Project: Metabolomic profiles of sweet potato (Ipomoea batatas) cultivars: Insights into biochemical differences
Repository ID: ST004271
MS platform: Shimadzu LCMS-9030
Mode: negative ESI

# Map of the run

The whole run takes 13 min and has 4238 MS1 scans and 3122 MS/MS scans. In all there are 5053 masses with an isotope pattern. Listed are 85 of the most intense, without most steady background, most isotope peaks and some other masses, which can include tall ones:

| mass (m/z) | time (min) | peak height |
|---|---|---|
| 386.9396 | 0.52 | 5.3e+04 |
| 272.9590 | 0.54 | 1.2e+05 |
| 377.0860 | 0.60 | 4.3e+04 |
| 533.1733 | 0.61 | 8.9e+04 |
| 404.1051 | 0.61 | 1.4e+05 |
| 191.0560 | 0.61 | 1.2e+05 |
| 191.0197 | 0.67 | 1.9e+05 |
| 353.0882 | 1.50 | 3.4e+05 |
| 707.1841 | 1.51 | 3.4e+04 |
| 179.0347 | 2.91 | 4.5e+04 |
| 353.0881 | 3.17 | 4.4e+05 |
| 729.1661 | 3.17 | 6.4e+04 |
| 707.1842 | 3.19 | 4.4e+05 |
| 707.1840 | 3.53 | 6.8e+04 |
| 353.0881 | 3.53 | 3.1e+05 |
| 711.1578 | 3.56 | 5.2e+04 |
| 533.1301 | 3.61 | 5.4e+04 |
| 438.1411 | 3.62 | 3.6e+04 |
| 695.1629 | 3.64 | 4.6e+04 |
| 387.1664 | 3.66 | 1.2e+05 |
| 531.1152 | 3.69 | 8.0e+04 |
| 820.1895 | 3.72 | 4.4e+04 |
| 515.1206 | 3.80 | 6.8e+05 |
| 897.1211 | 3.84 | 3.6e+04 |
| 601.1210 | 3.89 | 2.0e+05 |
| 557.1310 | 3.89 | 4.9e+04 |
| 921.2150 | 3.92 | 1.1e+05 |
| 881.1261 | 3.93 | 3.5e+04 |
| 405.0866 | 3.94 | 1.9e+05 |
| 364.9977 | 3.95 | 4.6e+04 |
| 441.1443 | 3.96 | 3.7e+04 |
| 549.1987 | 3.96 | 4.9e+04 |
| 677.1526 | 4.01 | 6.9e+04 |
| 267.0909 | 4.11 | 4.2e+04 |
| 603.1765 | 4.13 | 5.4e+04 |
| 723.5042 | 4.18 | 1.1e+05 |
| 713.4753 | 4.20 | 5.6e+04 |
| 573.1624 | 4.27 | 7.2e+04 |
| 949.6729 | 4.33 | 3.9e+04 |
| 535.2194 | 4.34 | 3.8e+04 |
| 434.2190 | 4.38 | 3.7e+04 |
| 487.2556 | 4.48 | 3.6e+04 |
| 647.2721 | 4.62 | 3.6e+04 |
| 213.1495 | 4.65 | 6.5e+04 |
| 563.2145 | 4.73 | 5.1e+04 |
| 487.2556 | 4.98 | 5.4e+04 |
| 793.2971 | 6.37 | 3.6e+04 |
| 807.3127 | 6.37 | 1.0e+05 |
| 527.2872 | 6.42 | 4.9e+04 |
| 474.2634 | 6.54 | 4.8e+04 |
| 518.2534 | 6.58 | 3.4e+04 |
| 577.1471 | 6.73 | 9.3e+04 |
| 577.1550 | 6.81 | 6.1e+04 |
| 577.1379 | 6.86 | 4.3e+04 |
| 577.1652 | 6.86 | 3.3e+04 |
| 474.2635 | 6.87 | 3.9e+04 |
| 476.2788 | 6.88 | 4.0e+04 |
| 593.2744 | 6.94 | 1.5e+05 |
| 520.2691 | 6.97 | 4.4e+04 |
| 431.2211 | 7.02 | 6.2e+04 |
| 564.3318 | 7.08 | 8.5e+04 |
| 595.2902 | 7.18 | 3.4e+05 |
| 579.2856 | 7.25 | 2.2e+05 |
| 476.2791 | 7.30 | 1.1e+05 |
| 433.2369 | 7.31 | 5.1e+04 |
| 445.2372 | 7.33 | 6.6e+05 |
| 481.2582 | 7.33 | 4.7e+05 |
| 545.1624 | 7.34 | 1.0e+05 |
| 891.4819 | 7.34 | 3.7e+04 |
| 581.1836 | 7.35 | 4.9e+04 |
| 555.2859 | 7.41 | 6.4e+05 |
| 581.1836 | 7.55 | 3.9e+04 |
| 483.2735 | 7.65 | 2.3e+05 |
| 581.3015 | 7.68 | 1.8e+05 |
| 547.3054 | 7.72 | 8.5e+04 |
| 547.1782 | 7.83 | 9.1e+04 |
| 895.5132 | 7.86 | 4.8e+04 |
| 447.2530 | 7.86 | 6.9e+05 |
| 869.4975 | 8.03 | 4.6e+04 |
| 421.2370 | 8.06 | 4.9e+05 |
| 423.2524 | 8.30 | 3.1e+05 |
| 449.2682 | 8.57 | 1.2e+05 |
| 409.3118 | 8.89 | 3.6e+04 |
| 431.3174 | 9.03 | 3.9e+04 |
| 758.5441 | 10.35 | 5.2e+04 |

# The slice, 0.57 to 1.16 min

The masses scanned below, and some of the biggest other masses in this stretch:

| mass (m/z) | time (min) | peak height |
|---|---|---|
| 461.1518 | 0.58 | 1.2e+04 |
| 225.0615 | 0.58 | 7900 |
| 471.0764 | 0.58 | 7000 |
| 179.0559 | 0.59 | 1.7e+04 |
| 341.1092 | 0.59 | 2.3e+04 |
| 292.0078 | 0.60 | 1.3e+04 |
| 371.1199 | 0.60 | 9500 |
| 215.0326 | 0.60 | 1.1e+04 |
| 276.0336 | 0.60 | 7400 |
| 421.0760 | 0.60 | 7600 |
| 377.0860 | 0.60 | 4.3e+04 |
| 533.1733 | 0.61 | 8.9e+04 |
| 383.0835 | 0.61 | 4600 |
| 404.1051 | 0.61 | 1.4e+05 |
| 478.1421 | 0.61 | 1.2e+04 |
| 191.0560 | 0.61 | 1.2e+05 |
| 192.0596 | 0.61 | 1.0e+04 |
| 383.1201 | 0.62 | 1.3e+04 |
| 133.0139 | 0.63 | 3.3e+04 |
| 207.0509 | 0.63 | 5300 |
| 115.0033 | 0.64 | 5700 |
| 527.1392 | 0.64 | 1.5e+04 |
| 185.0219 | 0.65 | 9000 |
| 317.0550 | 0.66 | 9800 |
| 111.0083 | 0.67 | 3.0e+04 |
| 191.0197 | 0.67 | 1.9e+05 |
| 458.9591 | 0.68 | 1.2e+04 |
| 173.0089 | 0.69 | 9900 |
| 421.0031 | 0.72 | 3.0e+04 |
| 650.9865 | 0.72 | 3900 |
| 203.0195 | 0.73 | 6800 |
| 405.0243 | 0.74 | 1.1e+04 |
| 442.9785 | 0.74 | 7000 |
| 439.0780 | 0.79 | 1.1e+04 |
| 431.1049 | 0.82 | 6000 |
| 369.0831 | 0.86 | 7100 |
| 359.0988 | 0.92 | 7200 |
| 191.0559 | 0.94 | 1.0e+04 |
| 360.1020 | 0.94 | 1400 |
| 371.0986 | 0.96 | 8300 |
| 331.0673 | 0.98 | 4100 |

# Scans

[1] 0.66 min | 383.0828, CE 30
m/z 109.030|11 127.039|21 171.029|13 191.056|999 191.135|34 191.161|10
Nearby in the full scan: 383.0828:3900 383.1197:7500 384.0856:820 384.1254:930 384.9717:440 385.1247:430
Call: Tentative formulas, best first: C13H19O13- 0.89. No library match. The spectrum may be mixed.

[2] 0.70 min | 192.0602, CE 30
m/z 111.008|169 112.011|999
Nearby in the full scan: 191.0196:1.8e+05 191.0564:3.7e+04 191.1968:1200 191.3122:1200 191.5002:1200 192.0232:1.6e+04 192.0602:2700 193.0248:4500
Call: Composition C7H11O6-; not identified further. The selected precursor is its M+1 isotope peak. The spectrum may be mixed.

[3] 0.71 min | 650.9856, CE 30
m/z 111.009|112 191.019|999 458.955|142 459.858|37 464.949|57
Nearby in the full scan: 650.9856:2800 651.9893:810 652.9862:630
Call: Small ions: 111.009 C5H3O3-. Tentative formulas, best first: C14H21O25P2- 0.53. If right, neutral C14H22O25P2, [M-H]-. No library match.

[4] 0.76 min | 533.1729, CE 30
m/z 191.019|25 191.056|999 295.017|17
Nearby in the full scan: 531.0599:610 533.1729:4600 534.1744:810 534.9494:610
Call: Best ion formula, uncertain: C19H33O17-. Confidence 0.73.
Peak assignments:
- 191.056 C7H11O6-

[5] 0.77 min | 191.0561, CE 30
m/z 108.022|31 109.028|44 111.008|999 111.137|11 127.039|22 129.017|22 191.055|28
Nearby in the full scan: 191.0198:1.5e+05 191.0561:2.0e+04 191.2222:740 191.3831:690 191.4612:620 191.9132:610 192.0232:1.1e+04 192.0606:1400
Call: Elutes with scan 4, which has this ion among its fragments, so it may be a piece broken off in the ion source. Going by this scan only: [M-H]- of C7H12O6; a weak lead is Quinic acid, O=C(O)C1(O)CC(O)C(O)C(O)C1 or something close to it. Confidence 0.51. The spectrum may be mixed.
Structure candidates for C7H12O6 [M-H]-, most likely first:
- Quinic acid, O=C(O)C1(O)CC(O)C(O)C(O)C1 (0.28)
- none of these (0.72)
Peak assignments:
- 191.055 C7H11O6- (precursor)
- 111.008 C5H3O3-

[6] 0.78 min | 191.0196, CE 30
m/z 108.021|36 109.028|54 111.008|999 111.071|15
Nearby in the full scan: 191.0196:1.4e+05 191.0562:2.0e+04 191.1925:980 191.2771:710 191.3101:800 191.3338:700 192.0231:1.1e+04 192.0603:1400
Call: [M-H]- of C6H8O7; a weak lead is Citric acid, O=C(O)CC(O)(CC(=O)O)C(=O)O or something close to it. Confidence 0.52.
Structure candidates for C6H8O7 [M-H]-, most likely first:
- Citric acid, O=C(O)CC(O)(CC(=O)O)C(=O)O (0.48)
- Glucaro-1,4-lactone, O=C1OC(C(O)C(=O)O)C(O)C1O (0.10)
- Isocitric acid, O=C(O)CC(C(=O)O)C(O)C(=O)O (0.04)
- none of these (0.38)
Peak assignments:
- 111.008 C5H3O3- (CH4O4 lost)

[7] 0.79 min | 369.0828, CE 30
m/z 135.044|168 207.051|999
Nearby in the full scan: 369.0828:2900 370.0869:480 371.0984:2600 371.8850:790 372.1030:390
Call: Ion C16H17O10-, likely [M-H]- of C16H18O10; structure open. Confidence 0.82.
Structure candidates for C16H18O10 [M-H]-, most likely first:
- O=C(C=Cc1ccc(O)c(O)c1)OC1CC(O)(C(=O)O)C(O)C(O)C1O (0.21)
- O=C(C=Cc1ccc(O)c(O)c1)OC1C(O)C(O)CC(O)(C(=O)O)C1O (in silico) (0.09)
- none of these (0.70)
Peak assignments:
- 207.051 C7H11O7- (C9H6O3 lost)
- 135.044 C8H7O2-

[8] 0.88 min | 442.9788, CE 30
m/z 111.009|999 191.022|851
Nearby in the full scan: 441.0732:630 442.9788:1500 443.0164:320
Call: Likely inorganic or metal-containing ion. This scan alone may not settle the call. Confidence 0.78.

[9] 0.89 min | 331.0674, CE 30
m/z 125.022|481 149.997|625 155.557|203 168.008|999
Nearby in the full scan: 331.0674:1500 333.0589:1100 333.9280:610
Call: Composition C13H15O10-; not identified further. This scan alone may not settle the call. Much of the strong signal is not assigned to this ion.

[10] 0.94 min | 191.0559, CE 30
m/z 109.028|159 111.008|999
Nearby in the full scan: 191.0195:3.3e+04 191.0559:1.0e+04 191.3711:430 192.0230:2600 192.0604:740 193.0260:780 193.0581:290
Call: Tentatively Quinic acid, O=C(O)C1(O)CC(O)C(O)C(O)C1 (C7H12O6, [M-H]-). Confidence 0.56. The spectrum may be mixed.
Structure candidates for C7H12O6 [M-H]-, most likely first:
- Quinic acid, O=C(O)C1(O)CC(O)C(O)C(O)C1 (0.56)
- none of these (0.44)
Peak assignments:
- 111.008 C5H3O3-

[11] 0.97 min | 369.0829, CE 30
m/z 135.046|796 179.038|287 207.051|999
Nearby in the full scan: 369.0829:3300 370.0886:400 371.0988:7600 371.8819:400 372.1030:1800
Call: Ion C16H17O10-, likely [M-H]- of C16H18O10; structure open. Confidence 0.83.
Structure candidates for C16H18O10 [M-H]-, most likely first:
- O=C(C=Cc1ccc(O)c(O)c1)OC1CC(O)(C(=O)O)C(O)C(O)C1O (0.21)
- O=C(C=Cc1ccc(O)c(O)c1)OC1C(O)C(O)CC(O)(C(=O)O)C1O (in silico) (0.09)
- none of these (0.70)
Peak assignments:
- 207.051 C7H11O7- (C9H6O3 lost)
- 135.046 C8H7O2-

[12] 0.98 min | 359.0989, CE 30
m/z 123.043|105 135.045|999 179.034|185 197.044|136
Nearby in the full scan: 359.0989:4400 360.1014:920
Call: [M-H]- of C15H20O10; a weak lead is O=C(O)C(O)Cc1ccc(OC2OC(CO)C(O)C(O)C2O)c(O)c1 or something close to it. Confidence 0.51.
Peak assignments:
- 179.034 C9H7O4- (C6H12O6 lost)
- 135.045 C8H7O2-

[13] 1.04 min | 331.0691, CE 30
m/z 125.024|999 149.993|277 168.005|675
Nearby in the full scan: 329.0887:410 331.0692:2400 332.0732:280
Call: Ion C13H15O10-, likely [M-H]- of C13H16O10; structure open. This scan alone may not settle the call. Confidence 0.83.
Structure candidates for C13H16O10 [M-H]-, most likely first:
- 4-Glucogallic acid, O=C(O)c1cc(O)c(OC2OC(CO)C(O)C(O)C2O)c(O)c1 (0.33)
- 3-Glucogallic acid, O=C(O)c1cc(O)c(O)c(OC2OC(CO)C(O)C(O)C2O)c1 (0.10)
- O=C(O)c1c(O)cc(O)cc1OC1OC(CO)C(O)C(O)C1O (0.03)
- none of these (0.54)
Peak assignments:
- 125.024 C6H5O3-

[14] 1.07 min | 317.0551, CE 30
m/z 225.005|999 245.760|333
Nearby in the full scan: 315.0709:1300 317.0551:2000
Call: Best ion formula, uncertain: C9H17O10S-. This scan alone may not settle the call.

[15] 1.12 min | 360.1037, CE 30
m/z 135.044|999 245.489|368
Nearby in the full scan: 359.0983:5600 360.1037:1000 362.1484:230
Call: Best ion formula, uncertain: C15H19O10-. The selected precursor is its M+1 isotope peak.

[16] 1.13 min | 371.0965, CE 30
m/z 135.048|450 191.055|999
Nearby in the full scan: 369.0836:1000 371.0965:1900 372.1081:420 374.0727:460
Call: Ion C16H19O10-, likely [M-H]- of C16H20O10; structure open. Confidence 0.94. Class: Organooxygen compounds.
Structure candidates for C16H20O10 [M-H]-, most likely first:
- O=C(CC(O)c1ccc(O)c(O)c1)OC1CC(O)(C(=O)O)CC(O)C1O (0.25)
- O=C(O)C(Cc1ccc(O)c(O)c1)OC1CC(O)(C(=O)O)CC(O)C1O (0.03)
- none of these (0.72)
Peak assignments:
- 191.055 C7H11O6- (C9H8O4 lost)

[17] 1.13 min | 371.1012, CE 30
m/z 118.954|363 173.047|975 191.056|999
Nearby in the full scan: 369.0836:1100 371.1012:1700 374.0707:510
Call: Composition C16H19O10-; not identified further. This scan alone may not settle the call.

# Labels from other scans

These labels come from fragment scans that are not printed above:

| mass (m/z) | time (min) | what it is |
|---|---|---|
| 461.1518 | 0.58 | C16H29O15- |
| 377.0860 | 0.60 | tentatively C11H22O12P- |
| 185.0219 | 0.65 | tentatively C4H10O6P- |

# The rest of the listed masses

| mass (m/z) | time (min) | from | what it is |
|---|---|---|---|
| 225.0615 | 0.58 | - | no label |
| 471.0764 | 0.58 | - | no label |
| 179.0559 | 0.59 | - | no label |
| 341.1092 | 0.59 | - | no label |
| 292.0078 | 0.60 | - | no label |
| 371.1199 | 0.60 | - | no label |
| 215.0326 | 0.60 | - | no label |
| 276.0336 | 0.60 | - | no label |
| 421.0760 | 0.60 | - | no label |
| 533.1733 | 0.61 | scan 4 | tentatively C19H33O17- |
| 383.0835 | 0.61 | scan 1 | no label |
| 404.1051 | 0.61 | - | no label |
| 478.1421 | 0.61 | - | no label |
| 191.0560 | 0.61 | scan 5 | tentatively Quinic acid or an isomer, C7H12O6 [M-H]- (the spectrum may be mixed) |
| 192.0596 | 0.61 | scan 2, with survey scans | probably an isotope peak of 191.0560 |
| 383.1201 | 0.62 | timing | probably [2M-H]- of the molecule that gives 191.0560 (tentatively Quinic acid or an isomer) |
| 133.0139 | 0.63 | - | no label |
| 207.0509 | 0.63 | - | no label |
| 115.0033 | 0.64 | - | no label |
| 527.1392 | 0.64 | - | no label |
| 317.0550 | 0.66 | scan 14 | tentatively C9H17O10S- |
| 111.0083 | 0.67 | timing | probably an in-source fragment of the molecule that gives 191.0197 (tentatively Citric acid or an isomer) |
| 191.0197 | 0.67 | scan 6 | tentatively Citric acid or an isomer, C6H8O7 [M-H]- |
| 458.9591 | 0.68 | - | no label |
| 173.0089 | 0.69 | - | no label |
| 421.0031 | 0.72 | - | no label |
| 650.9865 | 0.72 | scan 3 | no label |
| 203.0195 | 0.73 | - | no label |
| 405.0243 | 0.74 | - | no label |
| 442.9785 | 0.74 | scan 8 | probably an inorganic or metal-containing ion |
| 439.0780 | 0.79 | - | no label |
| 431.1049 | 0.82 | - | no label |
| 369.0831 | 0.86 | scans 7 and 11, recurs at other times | probably C16H18O10 [M-H]- (perhaps background, or a peak's tail) |
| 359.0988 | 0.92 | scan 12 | tentatively O=C(O)C(O)Cc1ccc(OC2OC(CO)C(O)C(O)C2O)c(O)c1 or an isomer, C15H20O10 [M-H]- |
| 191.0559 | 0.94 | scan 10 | tentatively Quinic acid, C7H12O6 [M-H]- (the spectrum may be mixed) |
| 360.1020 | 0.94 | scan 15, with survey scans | probably an isotope peak of 359.0988 |
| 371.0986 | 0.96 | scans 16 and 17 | probably C16H20O10 [M-H]- |
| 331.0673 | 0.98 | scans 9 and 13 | probably C13H16O10 [M-H]- |

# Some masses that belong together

- At 0.61 min, 2 masses probably come from one molecule, tentatively Quinic acid or an isomer (C7H12O6): 191.0560 [M-H]- and 383.1201 [2M-H]-.
- At 0.67 min, 2 masses probably come from one molecule, tentatively Citric acid or an isomer (C6H8O7): 191.0197 [M-H]- and 111.0083 fragment.